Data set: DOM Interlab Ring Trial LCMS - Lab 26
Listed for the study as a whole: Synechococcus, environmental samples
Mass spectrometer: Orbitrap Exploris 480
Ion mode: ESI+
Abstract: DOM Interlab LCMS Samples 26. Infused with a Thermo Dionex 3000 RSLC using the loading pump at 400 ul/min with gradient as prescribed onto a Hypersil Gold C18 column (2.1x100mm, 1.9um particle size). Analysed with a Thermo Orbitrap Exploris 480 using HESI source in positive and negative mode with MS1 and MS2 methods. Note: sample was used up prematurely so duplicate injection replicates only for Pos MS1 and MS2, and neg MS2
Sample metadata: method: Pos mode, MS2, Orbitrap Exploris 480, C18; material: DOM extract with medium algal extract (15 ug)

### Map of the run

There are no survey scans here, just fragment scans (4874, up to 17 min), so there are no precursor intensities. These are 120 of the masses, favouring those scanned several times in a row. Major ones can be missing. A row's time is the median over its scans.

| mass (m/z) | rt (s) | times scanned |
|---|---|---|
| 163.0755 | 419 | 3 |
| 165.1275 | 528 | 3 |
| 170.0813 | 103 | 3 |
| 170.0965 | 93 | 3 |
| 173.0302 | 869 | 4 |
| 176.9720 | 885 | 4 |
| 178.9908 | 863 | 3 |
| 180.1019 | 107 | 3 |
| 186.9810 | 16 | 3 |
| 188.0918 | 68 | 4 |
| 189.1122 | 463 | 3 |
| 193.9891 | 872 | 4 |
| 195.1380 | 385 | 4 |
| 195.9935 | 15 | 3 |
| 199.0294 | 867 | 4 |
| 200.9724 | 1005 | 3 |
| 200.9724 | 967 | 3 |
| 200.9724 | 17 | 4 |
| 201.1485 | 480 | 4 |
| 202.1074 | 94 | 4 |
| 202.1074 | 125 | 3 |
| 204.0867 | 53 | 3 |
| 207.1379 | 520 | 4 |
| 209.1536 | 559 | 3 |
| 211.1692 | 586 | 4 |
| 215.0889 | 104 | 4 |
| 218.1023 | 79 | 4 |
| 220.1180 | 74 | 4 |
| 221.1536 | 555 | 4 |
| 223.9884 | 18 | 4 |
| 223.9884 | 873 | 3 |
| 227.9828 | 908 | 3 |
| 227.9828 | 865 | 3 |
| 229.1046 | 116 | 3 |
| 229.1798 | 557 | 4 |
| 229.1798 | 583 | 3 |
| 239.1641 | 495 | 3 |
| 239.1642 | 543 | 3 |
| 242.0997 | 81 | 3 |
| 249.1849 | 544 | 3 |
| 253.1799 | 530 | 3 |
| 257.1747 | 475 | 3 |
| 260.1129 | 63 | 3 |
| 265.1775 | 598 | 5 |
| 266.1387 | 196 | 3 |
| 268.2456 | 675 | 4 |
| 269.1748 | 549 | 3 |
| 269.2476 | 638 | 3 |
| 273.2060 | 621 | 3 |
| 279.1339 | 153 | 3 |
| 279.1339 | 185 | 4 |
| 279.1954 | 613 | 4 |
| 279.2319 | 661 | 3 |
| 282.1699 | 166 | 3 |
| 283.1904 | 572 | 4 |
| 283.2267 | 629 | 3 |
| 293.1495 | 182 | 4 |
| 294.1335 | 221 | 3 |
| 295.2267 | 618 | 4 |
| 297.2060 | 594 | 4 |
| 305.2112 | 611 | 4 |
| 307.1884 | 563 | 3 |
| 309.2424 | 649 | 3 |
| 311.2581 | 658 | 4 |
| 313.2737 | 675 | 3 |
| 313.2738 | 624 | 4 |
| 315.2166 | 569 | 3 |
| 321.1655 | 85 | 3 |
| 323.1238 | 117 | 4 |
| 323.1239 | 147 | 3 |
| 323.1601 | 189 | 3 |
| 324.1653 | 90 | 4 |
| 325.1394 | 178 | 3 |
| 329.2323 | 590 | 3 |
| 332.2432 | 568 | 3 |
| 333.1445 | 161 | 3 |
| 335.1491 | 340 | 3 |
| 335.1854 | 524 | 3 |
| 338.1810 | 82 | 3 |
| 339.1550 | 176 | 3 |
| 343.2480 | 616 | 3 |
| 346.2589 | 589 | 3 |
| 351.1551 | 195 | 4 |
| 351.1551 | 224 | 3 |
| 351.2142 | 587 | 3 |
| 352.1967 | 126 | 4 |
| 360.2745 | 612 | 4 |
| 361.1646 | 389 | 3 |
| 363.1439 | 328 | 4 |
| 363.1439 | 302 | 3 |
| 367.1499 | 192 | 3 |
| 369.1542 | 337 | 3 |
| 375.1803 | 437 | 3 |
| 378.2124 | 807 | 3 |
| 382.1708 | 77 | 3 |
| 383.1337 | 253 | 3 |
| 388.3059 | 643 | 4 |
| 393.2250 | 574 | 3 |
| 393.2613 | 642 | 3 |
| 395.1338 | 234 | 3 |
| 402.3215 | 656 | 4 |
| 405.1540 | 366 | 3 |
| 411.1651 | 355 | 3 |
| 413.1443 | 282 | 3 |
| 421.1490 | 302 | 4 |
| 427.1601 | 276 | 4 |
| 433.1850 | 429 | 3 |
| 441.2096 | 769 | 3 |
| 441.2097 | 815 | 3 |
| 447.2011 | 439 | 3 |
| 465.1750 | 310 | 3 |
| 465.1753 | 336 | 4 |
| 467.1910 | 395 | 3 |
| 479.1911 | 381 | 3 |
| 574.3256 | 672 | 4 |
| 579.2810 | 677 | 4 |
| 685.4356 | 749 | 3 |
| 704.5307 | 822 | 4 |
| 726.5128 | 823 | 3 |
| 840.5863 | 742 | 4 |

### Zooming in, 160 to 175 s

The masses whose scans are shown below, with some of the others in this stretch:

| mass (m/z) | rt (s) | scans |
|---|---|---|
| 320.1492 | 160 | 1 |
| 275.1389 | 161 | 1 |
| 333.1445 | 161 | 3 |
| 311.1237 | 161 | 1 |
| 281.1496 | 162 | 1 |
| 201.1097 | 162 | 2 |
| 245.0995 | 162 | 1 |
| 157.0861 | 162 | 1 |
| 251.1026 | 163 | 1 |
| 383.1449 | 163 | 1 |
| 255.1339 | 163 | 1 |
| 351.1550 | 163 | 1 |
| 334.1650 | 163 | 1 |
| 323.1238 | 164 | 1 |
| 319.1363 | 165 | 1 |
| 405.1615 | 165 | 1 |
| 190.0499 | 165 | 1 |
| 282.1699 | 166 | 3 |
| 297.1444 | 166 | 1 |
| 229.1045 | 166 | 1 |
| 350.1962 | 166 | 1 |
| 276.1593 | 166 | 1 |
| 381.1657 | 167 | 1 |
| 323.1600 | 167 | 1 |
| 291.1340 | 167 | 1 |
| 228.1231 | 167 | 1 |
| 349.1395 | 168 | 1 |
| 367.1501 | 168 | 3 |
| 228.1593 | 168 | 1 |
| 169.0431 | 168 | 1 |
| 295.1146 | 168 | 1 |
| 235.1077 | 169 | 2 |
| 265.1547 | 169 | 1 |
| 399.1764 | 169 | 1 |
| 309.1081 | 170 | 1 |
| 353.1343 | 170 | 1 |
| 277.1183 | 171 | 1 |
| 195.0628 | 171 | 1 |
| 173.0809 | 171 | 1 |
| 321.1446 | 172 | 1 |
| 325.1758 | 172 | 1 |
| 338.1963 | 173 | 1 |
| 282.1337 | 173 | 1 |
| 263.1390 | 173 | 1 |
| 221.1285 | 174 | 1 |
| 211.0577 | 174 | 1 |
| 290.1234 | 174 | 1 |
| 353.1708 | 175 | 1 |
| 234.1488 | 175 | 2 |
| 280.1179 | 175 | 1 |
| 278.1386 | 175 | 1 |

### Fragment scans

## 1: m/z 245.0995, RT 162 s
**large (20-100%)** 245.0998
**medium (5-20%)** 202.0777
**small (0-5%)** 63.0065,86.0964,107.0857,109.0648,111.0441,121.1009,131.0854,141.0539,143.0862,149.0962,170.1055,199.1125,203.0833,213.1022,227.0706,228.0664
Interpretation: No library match. No formula scored well. Fragments with one fitting formula: 131.0854 C10H11+, 121.1009 C9H13+, 109.0648 C7H9O+, 107.0857 C8H11+, 86.0964 C5H12N+.

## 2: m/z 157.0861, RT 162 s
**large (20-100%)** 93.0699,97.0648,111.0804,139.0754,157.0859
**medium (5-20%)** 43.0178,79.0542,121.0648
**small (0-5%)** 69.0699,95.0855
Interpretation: Ion formula C8H13O3+; adduct and structure open.
Annotated peaks:
43.0178: C2H3O+
69.0699: C5H9+
79.0542: C6H7+
93.0699: C7H9+
97.0648: C6H9O+
111.0804: C7H11O+
121.0648: C8H9O+
139.0754: C8H11O2+
157.0859: C8H13O3+ precursor

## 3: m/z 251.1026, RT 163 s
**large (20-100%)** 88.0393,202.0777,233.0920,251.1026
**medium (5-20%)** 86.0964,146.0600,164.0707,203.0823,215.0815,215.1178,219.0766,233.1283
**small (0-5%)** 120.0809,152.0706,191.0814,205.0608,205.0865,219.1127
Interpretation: Ion formula C12H15N2O4+; adduct and structure open.
Annotated peaks:
88.0393: C3H6NO2+
120.0809: C8H10N+
146.0600: C9H8NO+
152.0706: C8H10NO2+
164.0707: C9H10NO2+
205.0608: C10H9N2O3+
215.0815: C12H11N2O2+
219.0766: C11H11N2O3+
233.0920: C12H13N2O3+
251.1026: C12H15N2O4+ precursor

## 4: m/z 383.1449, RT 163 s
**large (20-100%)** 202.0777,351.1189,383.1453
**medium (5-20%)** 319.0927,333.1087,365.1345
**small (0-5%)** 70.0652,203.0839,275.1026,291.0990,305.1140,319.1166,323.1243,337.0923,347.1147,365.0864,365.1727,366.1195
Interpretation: Ion C17H23N2O8+, likely [M+H]+ of C17H22N2O8; structure open.
Annotated peaks:
70.0652: C4H8N+
275.1026: C14H15N2O4+
305.1140: C15H17N2O5+
319.0927: C15H15N2O6+
323.1243: C15H19N2O6+
333.1087: C16H17N2O6+
337.0923: C16H17O8+
351.1189: C16H19N2O7+
365.1345: C17H21N2O7+
383.1453: C17H23N2O8+ precursor

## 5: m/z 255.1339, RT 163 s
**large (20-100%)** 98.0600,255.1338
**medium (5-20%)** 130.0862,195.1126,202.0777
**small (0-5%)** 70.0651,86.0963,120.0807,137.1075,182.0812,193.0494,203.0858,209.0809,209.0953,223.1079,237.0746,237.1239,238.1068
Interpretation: Ion formula C12H19N2O4+; adduct and structure open.
Annotated peaks:
70.0651: C4H8N+
98.0600: C5H8NO+
120.0807: C8H10N+
130.0862: C6H12NO2+
182.0812: C9H12NO3+
195.1126: C10H15N2O2+
209.0809: C11H13O4+
223.1079: C11H15N2O3+
237.1239: C12H17N2O3+
238.1068: C12H16NO4+
255.1338: C12H19N2O4+ precursor

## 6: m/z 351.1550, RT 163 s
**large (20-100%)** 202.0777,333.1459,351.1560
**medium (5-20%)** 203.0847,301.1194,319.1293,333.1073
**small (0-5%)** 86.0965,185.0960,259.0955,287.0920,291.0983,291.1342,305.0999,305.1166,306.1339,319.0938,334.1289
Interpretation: Ion formula C17H23N2O6+; adduct and structure open.
Annotated peaks:
86.0965: C5H12N+
185.0960: C13H13O+
259.0955: C15H15O4+
287.0920: C16H15O5+
291.0983: C14H15N2O5+
291.1342: C15H19N2O4+
306.1339: C16H20NO5+
319.1293: C16H19N2O5+
334.1289: C17H20NO6+
351.1560: C17H23N2O6+ precursor

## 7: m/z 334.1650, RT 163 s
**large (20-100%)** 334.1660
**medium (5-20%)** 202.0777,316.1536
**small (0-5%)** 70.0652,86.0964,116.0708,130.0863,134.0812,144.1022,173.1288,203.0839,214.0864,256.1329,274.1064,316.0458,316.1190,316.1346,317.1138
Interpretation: Ion formula C18H24NO5+; adduct and structure open.
Annotated peaks:
70.0652: C4H8N+
86.0964: C5H12N+
116.0708: C5H10NO2+
130.0863: C6H12NO2+
134.0812: C5H12NO3+
144.1022: C7H14NO2+
214.0864: C13H12NO2+
256.1329: C16H18NO2+
274.1064: C15H16NO4+
316.1536: C18H22NO4+
334.1660: C18H24NO5+ precursor

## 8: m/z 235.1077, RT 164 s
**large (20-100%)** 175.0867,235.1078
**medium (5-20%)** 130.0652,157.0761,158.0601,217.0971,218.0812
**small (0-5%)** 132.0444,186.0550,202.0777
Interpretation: Ion formula C12H15N2O3+; adduct and structure open.
Annotated peaks:
130.0652: C9H8N+
132.0444: C8H6NO+
157.0761: C10H9N2+
158.0601: C10H8NO+
175.0867: C10H11N2O+
217.0971: C12H13N2O2+
218.0812: C12H12NO3+
235.1078: C12H15N2O3+ precursor

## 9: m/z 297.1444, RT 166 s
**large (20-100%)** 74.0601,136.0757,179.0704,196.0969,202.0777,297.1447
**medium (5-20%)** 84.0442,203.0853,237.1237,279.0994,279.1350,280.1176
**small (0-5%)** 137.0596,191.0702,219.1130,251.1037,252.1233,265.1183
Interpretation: Ion C14H21N2O5+, likely [M+H]+ of C14H20N2O5; structure open.
Annotated peaks:
74.0601: C3H8NO+
84.0442: C4H6NO+
136.0757: C8H10NO+
137.0596: C8H9O2+
179.0704: C10H11O3+
191.0702: C11H11O3+
196.0969: C10H14NO3+
219.1130: C12H15N2O2+
237.1237: C12H17N2O3+
252.1233: C13H18NO4+
265.1183: C13H17N2O4+
280.1176: C14H18NO5+
297.1447: C14H21N2O5+ precursor

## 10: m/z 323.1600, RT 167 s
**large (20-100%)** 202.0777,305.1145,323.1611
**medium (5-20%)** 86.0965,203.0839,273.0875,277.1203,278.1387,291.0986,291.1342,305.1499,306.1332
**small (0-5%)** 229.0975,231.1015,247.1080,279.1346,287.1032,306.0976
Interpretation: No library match. No formula scored well. Precursor loses NH3 to 306.1332, H2O to 305.1499, CH4O to 291.1342, CH3NO to 278.1387. Fragments with one fitting formula: 86.0965 C5H12N+.

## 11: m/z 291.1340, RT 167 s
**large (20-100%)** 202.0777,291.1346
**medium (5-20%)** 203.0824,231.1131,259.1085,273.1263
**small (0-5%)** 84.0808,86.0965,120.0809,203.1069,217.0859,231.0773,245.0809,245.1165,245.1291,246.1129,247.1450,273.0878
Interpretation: Tentative composition C15H19N2O4+. Another ion of the same compound would help confirm this.

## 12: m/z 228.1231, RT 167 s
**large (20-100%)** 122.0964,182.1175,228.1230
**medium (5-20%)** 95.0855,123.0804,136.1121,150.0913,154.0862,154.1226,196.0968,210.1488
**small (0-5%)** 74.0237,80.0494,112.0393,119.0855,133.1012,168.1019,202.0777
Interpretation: Ion C11H18NO4+, likely [M+H]+ of C11H17NO4; structure open.
Chance of each structure for C11H17NO4 [M+H]+:
C=C(C)C1CNC(C(=O)O)C1CC(=O)OC (in silico) 15%
other 85%
Annotated peaks:
74.0237: C2H4NO2+
80.0494: C5H6N+
95.0855: C7H11+
119.0855: C9H11+
122.0964: C8H12N+
123.0804: C8H11O+
136.1121: C9H14N+
150.0913: C9H12NO+
154.0862: C8H12NO2+
154.1226: C9H16NO+
168.1019: C9H14NO2+
182.1175: C10H16NO2+
196.0968: C10H14NO3+
228.1230: C11H18NO4+ precursor

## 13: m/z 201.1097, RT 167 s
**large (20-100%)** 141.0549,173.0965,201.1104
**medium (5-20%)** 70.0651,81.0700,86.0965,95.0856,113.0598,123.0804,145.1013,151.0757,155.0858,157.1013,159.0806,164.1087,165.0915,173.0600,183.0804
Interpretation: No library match. No formula scored well. Fragments with one fitting formula: 141.0549 C7H9O3+, 70.0651 C4H8N+.

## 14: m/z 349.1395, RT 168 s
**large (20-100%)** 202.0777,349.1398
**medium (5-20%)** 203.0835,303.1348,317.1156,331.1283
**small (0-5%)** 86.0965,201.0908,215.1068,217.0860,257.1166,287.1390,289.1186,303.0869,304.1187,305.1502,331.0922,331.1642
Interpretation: Tentative composition C17H21N2O6+. Another ion of the same compound would help confirm this.
Annotated peaks:
86.0965: C5H12N+
201.0908: C13H13O2+
215.1068: C14H15O2+
217.0860: C13H13O3+
257.1166: C16H17O3+
287.1390: C16H19N2O3+
289.1186: C15H17N2O4+
303.0869: C16H15O6+
303.1348: C16H19N2O4+
304.1187: C16H18NO5+
305.1502: C16H21N2O4+
331.1283: C17H19N2O5+
349.1398: C17H21N2O6+ precursor

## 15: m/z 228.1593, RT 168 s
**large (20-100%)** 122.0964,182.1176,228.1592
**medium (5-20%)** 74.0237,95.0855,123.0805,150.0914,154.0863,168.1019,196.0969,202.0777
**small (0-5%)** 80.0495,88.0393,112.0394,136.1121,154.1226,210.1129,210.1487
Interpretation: Ion C12H22NO3+, likely [M+H]+ of C12H21NO3; structure open.
Annotated peaks:
74.0237: C2H4NO2+
80.0495: C5H6N+
95.0855: C7H11+
122.0964: C8H12N+
123.0805: C8H11O+
150.0914: C9H12NO+
154.0863: C8H12NO2+
168.1019: C9H14NO2+
182.1176: C10H16NO2+
228.1592: C12H22NO3+ precursor

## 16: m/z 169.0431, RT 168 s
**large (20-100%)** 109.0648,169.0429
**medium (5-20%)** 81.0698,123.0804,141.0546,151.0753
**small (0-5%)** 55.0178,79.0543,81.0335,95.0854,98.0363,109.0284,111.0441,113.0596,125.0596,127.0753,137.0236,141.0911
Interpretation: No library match. No formula scored well. Fragments with one fitting formula: 109.0648 C7H9O+, 81.0698 C6H9+, 81.0335 C5H5O+, 79.0543 C6H7+, 55.0178 C3H3O+.

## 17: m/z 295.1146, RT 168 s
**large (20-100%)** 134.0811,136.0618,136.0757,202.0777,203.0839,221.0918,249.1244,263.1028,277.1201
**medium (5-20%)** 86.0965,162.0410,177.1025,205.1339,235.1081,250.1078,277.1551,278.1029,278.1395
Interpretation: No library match. No formula scored well. Fragments with one fitting formula: 162.0410 C6H4N5O+, 136.0757 C8H10NO+, 136.0618 C5H6N5+, 134.0811 C5H12NO3+, 86.0965 C5H12N+.

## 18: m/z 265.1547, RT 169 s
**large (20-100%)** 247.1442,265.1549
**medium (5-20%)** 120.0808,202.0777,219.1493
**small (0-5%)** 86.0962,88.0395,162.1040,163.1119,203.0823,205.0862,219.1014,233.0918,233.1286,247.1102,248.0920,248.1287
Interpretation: Ion formula C14H21N2O3+; adduct and structure open.
Annotated peaks:
120.0808: C8H10N+
163.1119: C11H15O+
219.1493: C13H19N2O+
247.1442: C14H19N2O2+
265.1549: C14H21N2O3+ precursor

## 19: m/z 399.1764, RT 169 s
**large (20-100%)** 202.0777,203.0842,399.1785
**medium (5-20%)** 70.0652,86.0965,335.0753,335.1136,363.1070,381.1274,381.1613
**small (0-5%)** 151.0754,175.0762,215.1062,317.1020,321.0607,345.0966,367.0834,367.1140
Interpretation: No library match. Candidate ion formulas, none certain: C18H27N2O8+, score 0.44. Fragments with one fitting formula: 86.0965 C5H12N+, 70.0652 C4H8N+.

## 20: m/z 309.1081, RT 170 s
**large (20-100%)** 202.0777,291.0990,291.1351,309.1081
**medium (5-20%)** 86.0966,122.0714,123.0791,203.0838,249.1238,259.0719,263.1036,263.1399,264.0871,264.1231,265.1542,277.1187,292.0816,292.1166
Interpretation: Tentative composition C14H17N2O6+. A better scan would help confirm this.

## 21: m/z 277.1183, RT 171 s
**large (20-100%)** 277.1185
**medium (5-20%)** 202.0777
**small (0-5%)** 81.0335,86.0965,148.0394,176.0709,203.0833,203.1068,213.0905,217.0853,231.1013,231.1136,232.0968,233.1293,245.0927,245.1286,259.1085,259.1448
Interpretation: Tentative composition C14H17N2O4+.

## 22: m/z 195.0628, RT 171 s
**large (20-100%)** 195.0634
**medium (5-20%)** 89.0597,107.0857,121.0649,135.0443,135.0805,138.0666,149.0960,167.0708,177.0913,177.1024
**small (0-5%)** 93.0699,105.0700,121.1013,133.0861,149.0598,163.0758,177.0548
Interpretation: Ion formula C8H12NaO4+; adduct and structure open. Another ion of the same compound would help confirm this.

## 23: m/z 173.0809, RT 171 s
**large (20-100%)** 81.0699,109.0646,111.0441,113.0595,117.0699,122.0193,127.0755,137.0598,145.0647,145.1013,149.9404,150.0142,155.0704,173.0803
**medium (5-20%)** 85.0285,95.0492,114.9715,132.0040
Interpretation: Ion formula C8H13O4+; adduct and structure open.
Annotated peaks:
81.0699: C6H9+
85.0285: C4H5O2+
95.0492: C6H7O+
109.0646: C7H9O+
111.0441: C6H7O2+
113.0595: C6H9O2+
127.0755: C7H11O2+
137.0598: C8H9O2+
155.0704: C8H11O3+
173.0803: C8H13O4+ precursor

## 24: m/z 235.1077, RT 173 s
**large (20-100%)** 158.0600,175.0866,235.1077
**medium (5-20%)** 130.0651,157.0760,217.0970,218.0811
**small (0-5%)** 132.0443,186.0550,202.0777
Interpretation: Ion C12H15N2O3+, likely [M+H]+ of C12H14N2O3; structure open.
Chance of each structure for C12H14N2O3 [M+H]+:
COC(=O)C(N)CC1C(=O)Nc2ccccc21 (in silico) 15%
COC(=O)CC1c2ccccc2NC(=O)C1N 5%
COC(=O)C1CC2c3ccccc3NOC2N1 5%
COC(=O)C1CC2(O)c3ccccc3NC2N1 5%
other 70%
Annotated peaks:
130.0651: C9H8N+
132.0443: C8H6NO+
157.0760: C10H9N2+
158.0600: C10H8NO+
175.0866: C10H11N2O+
217.0970: C12H13N2O2+
218.0811: C12H12NO3+
235.1077: C12H15N2O3+ precursor

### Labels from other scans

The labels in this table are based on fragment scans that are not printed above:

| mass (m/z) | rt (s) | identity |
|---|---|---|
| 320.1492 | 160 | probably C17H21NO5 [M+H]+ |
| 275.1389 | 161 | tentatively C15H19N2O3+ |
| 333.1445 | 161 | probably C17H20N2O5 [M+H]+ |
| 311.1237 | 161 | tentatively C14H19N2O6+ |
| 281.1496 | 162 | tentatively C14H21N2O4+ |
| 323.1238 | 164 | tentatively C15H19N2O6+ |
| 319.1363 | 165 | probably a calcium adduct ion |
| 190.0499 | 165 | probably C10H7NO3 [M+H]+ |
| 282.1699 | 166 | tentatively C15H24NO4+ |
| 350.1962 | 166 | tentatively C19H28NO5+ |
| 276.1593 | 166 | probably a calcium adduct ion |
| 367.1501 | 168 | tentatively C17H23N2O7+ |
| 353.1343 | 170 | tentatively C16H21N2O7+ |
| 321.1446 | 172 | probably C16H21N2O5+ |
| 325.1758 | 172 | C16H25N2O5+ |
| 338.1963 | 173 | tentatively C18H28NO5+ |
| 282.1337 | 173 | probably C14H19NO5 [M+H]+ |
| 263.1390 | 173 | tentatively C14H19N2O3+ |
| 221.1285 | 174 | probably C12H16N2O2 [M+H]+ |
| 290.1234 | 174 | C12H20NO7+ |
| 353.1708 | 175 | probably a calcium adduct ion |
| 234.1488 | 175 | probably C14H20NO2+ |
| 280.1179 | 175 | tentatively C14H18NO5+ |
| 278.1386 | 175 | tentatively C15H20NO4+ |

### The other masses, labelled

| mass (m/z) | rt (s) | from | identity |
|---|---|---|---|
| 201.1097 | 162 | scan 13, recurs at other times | unassigned (perhaps background, or a peak's tail) |
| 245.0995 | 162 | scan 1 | unassigned |
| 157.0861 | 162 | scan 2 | C8H13O3+ |
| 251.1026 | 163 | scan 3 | C12H15N2O4+ |
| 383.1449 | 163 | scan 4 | probably C17H22N2O8 [M+H]+ |
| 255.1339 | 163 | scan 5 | C12H19N2O4+ |
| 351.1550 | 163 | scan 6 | C17H23N2O6+ |
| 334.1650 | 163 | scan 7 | C18H24NO5+ |
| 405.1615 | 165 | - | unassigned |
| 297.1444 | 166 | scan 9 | probably C14H20N2O5 [M+H]+ |
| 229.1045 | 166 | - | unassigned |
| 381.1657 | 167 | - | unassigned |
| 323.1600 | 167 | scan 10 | unassigned |
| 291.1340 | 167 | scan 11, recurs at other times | tentatively C15H19N2O4+ (perhaps background, or a peak's tail) |
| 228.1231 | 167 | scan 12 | probably C11H17NO4 [M+H]+ |
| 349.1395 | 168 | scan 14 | tentatively C17H21N2O6+ |
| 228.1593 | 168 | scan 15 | probably C12H21NO3 [M+H]+ |
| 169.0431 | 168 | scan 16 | unassigned |
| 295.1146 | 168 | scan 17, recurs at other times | unassigned (perhaps background, or a peak's tail) |
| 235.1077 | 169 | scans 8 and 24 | probably C12H14N2O3 [M+H]+ |
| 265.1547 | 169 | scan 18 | C14H21N2O3+ |
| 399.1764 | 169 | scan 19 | unassigned |
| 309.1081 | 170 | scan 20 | tentatively C14H17N2O6+ |
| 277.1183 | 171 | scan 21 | tentatively C14H17N2O4+ |
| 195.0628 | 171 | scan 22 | probably C8H12NaO4+ |
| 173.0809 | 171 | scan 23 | C8H13O4+ |
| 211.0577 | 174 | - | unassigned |